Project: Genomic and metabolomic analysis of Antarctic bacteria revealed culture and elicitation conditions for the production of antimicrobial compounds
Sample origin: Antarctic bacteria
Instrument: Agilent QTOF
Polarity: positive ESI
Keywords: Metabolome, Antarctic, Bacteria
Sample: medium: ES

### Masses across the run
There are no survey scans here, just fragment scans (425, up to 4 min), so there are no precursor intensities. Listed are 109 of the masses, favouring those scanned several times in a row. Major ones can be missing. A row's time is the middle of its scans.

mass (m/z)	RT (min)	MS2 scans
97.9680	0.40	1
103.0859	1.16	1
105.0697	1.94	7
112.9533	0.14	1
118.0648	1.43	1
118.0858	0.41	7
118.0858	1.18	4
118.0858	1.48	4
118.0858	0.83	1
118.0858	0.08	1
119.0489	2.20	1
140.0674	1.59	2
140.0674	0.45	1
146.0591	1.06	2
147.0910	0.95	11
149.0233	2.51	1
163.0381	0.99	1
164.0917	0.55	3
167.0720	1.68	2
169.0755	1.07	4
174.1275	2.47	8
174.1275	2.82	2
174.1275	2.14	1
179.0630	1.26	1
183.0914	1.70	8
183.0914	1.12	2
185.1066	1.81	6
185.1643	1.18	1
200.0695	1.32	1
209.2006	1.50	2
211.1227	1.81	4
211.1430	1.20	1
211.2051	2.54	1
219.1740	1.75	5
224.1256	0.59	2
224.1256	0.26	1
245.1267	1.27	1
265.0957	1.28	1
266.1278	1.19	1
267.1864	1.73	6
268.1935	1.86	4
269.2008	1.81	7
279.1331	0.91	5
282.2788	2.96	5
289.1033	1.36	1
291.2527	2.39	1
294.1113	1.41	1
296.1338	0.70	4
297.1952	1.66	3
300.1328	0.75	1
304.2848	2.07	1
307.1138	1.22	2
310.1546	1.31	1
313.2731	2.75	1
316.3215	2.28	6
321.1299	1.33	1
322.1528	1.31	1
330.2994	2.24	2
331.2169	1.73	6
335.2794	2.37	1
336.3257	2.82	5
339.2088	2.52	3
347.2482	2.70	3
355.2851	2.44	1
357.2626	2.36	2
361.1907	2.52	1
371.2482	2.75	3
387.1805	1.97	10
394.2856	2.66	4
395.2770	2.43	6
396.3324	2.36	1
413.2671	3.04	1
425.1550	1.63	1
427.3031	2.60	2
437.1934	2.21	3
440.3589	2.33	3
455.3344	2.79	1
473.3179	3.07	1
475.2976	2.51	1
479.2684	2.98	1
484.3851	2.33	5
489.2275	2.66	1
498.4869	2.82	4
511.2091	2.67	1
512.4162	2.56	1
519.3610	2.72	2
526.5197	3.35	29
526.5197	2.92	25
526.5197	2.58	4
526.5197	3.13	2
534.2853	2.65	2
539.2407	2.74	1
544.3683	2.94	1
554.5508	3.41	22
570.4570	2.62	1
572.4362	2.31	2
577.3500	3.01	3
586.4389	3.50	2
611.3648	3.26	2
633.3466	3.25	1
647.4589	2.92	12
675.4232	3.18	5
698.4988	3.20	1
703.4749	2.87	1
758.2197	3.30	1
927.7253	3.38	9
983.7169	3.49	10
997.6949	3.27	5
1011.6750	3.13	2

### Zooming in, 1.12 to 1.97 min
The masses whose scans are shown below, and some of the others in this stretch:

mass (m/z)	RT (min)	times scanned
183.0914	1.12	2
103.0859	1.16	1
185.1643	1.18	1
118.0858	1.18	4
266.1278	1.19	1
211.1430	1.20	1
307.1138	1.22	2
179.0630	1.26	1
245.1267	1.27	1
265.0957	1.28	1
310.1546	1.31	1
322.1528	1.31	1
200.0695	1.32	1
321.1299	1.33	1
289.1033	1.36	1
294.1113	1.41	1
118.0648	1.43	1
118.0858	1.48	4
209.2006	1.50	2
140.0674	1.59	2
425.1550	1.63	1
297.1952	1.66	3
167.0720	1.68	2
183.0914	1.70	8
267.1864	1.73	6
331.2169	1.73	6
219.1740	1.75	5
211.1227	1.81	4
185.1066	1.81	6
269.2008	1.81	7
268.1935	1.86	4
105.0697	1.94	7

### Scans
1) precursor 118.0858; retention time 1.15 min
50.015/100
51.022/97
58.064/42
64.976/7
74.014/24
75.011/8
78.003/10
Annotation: Mass differences fit C2H4O2 to 58.064. Ion formula probably C5H12NO2+.

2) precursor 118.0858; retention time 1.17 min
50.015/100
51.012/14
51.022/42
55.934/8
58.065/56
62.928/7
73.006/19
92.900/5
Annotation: Mass differences fit C2H4O2 to 58.065. Assigned ions: 58.065 C3H8N+, 51.022 C4H3+. Ion formula probably C5H12NO2+.

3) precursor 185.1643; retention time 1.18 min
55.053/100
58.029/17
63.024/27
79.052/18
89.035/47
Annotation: Ion formula probably C10H21N2O+. This scan alone may not settle the call.

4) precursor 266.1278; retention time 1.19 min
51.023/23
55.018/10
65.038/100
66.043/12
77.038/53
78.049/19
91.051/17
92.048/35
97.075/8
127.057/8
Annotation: Likely formula C16H15N3O ([M+H]+, ion C16H16N3O+).

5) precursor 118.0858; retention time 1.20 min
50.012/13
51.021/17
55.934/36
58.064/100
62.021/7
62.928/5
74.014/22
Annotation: Mass differences fit C2H4O2 to 58.064. Ion formula probably C5H12NO2+. Class: Carboxylic acids and derivatives.

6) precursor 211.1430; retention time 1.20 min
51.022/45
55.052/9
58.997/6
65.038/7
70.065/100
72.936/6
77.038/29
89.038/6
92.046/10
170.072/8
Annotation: Assigned product ions: 77.038 C6H5+, 70.065 C4H8N+, 65.038 C5H5+, 51.022 C4H3+. Likely formula C11H18N2O2 ([M+H]+, ion C11H19N2O2+).
Chance of each structure for C11H18N2O2 [M+H]+:
Cyclo(proline-leucine), CC(C)CC1NC(=O)C2CCCN2C1=O: 49%
something else: 51%

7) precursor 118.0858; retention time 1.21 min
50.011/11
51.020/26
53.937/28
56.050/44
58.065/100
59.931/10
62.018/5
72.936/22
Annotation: Mass differences fit C2H4O2 to 58.065. The ion is C5H12NO2+. This scan alone may not settle the call.

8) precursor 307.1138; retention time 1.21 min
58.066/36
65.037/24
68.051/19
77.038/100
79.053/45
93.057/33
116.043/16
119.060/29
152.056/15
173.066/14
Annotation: Small ions: 68.051 C4H6N+, 58.066 C3H8N+. No confident formula. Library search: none.

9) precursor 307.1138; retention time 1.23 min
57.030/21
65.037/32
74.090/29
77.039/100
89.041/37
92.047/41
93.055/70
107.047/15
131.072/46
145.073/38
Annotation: Small ions: 77.039 C6H5+. Ranked ion formulas (unconfirmed): C12H23N2O3S2+, score 0.19. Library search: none.

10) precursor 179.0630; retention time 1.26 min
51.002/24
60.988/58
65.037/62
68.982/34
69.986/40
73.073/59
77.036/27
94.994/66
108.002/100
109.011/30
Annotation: Likely formula C9H10N2S ([M+H]+, ion C9H11N2S+). This scan alone may not settle the call.

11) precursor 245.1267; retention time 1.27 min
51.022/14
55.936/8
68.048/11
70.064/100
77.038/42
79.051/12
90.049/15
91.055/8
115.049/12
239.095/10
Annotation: Likely formula C14H16N2O2 ([M+H]+, ion C14H17N2O2+).
Chance of each structure for C14H16N2O2 [M+H]+:
cyclo(L-Phe-D-Pro), O=C1NC(Cc2ccccc2)C(=O)N2CCCC12: 13%
something else: 87%

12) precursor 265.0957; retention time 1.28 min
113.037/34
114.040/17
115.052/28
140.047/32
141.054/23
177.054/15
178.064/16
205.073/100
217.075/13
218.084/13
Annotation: The ion is C16H13N2O2+. This scan alone may not settle the call. Much of the strong signal is not assigned to this ion.

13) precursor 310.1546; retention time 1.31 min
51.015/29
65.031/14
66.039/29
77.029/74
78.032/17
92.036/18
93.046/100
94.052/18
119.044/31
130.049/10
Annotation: Ion formula probably C18H20N3O2+. This scan alone may not settle the call. Much of the strong signal is not assigned to this ion.

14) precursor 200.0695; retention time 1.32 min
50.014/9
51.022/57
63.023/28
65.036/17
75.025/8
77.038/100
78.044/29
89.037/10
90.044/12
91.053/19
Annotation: The ion is C12H10NO2+. Another ion of the same compound would help confirm this.

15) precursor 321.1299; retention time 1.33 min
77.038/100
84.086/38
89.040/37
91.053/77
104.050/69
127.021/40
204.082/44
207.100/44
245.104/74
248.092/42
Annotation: Small ions: 104.050 C7H6N+. No confident formula. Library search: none.

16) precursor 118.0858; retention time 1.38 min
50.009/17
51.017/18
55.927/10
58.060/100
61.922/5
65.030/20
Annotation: Ion formula probably C5H12NO2+. Much of the strong signal is not assigned to this ion.

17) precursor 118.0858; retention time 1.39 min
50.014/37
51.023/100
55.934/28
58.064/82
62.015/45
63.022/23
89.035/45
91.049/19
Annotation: Mass differences fit C2H4O2 to 58.064. Ion formula probably C5H12NO2+.

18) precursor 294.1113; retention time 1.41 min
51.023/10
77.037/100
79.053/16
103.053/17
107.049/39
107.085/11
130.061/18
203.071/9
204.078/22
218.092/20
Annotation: Ion formula probably C18H16NO3+.

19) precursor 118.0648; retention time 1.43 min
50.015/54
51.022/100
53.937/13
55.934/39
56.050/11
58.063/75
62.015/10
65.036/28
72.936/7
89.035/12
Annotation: The ion is C8H8N+. Much of the strong signal is not assigned to this ion.

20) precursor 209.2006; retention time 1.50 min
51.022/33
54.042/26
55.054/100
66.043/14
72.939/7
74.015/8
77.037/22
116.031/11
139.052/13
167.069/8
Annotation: The ion is C13H25N2+. This scan alone may not settle the call.

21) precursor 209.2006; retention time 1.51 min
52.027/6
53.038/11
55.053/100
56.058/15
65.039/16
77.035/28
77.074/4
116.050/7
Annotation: The ion is C13H25N2+. This scan alone may not settle the call.

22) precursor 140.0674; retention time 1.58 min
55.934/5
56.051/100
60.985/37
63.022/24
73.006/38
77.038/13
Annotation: Likely formula C5H11NO2 ([M+Na]+, ion C5H11NNaO2+). Another ion of the same compound would help confirm this.

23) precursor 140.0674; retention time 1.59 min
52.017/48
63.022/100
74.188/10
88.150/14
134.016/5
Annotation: Likely formula C5H11NO2 ([M+Na]+, ion C5H11NNaO2+). Another ion of the same compound would help confirm this.

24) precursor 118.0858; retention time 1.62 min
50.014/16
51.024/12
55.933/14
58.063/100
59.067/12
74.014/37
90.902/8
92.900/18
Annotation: Fragments: 58.063 C3H8N+, 51.024 C4H3+. Ion formula probably C5H12NO2+. Class: Carboxylic acids and derivatives.

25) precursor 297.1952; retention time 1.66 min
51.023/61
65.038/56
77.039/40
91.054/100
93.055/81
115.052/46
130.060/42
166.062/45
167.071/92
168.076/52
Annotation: Likely formula C19H24N2O ([M+H]+, ion C19H25N2O+). This scan alone may not settle the call.

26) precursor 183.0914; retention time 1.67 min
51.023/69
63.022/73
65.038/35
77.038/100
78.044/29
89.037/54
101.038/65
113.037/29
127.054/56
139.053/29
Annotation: Likely formula C12H10N2 ([M+H]+, ion C12H11N2+).
Chance of each structure for C12H10N2 [M+H]+:
5,10-dihydrophenazine, c1ccc2c(c1)Nc1ccccc1N2: 7%
9H-carbazol-3-amine, Nc1ccc2[nH]c3ccccc3c2c1: 5%
something else: 88%

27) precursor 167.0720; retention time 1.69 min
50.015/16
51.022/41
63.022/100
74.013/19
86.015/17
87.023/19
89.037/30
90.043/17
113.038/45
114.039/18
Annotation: No confident formula. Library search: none.

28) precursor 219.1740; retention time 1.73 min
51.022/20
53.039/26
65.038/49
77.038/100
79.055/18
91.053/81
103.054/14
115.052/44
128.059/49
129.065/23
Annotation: The ion is C15H23O+.

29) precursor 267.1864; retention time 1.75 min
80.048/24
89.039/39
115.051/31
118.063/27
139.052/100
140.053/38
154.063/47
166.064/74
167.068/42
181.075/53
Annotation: The ion is C18H23N2+. This scan alone may not settle the call. Much of the strong signal is not assigned to this ion.

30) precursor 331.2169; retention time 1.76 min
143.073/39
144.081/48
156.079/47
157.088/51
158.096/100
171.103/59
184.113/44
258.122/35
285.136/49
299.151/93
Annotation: [M]+ of C23H27N2; best candidate, uncertain: CN1C(=CC2=[N+](C)c3ccccc3C2(C)C)C(C)(C)c2ccccc21.
Chance of each structure for C23H27N2 [M]+:
CN1C(=CC2=[N+](C)c3ccccc3C2(C)C)C(C)(C)c2ccccc21: 58%
something else: 42%

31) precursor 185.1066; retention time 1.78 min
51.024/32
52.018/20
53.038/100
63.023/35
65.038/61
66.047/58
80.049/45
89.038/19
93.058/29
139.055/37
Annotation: Likely formula C12H12N2 ([M+H]+, ion C12H13N2+).

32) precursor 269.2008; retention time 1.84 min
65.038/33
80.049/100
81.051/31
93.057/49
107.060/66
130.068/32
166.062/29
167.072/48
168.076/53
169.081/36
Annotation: Likely 6PPD, CC(C)CC(C)Nc1ccc(Nc2ccccc2)cc1 (C18H24N2, [M+H]+). Class: Organonitrogen compounds.
Chance of each structure for C18H24N2 [M+H]+:
6PPD, CC(C)CC(C)Nc1ccc(Nc2ccccc2)cc1: 81%
4-N-hexan-2-yl-1-N-phenylbenzene-1,4-diamine, CCCCC(C)Nc1ccc(Nc2ccccc2)cc1: 4%
something else: 15%

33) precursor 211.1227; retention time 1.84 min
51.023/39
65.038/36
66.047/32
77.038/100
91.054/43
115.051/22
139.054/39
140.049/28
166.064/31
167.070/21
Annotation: Mass differences fit C2H7N to 166.064. Fragment formulas: 91.054 C7H7+, 77.038 C6H5+, 51.023 C4H3+. Likely formula C14H14N2 ([M+H]+, ion C14H15N2+).
Chance of each structure for C14H14N2 [M+H]+:
N,N-diphenylaziridin-1-amine, c1ccc(N(c2ccccc2)N2CC2)cc1: 7%
2-ethenyl-1,1-diphenylhydrazine, C=CNN(c1ccccc1)c1ccccc1: 5%
something else: 88%

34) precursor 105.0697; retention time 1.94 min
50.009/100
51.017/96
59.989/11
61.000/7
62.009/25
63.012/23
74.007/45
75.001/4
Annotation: The ion is C8H9+. Much of the strong signal is not assigned to this ion.

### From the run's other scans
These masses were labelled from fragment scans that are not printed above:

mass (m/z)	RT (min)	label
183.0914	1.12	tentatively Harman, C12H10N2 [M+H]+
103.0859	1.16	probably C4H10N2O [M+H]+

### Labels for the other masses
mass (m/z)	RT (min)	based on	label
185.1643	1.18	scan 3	tentatively C10H21N2O+
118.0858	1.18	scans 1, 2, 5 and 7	tentatively C5H12NO2+
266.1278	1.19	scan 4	probably C16H15N3O [M+H]+
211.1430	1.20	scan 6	probably C11H18N2O2 [M+H]+
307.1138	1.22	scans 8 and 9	not assigned
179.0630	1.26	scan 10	probably C9H10N2S [M+H]+
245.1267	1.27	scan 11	probably C14H16N2O2 [M+H]+
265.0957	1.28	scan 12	probably C16H13N2O2+ (the spectrum may be mixed)
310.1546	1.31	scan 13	tentatively C18H20N3O2+ (the spectrum may be mixed)
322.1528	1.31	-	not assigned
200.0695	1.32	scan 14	probably C12H10NO2+
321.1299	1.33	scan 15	not assigned
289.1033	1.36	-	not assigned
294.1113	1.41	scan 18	tentatively C18H16NO3+
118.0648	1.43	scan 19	probably C8H8N+ (the spectrum may be mixed)
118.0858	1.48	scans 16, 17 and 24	tentatively C5H12NO2+ (the spectrum may be mixed)
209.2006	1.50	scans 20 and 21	probably C13H25N2+
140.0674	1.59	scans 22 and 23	probably C5H11NO2 [M+Na]+
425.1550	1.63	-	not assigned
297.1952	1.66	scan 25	probably C19H24N2O [M+H]+
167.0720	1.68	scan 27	not assigned
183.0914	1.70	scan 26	probably C12H10N2 [M+H]+
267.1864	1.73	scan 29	probably C18H23N2+ (the spectrum may be mixed)
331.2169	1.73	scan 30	tentatively CN1C(=CC2=[N+](C)c3ccccc3C2(C)C)C(C)(C)c2ccccc21, C23H27N2 [M]+, usually a lab contaminant
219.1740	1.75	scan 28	C15H23O+
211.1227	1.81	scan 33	probably C14H14N2 [M+H]+
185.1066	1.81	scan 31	probably C12H12N2 [M+H]+
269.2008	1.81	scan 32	likely 6PPD, C18H24N2 [M+H]+, usually a lab contaminant
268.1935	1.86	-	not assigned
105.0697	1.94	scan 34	probably C8H9+ (the spectrum may be mixed)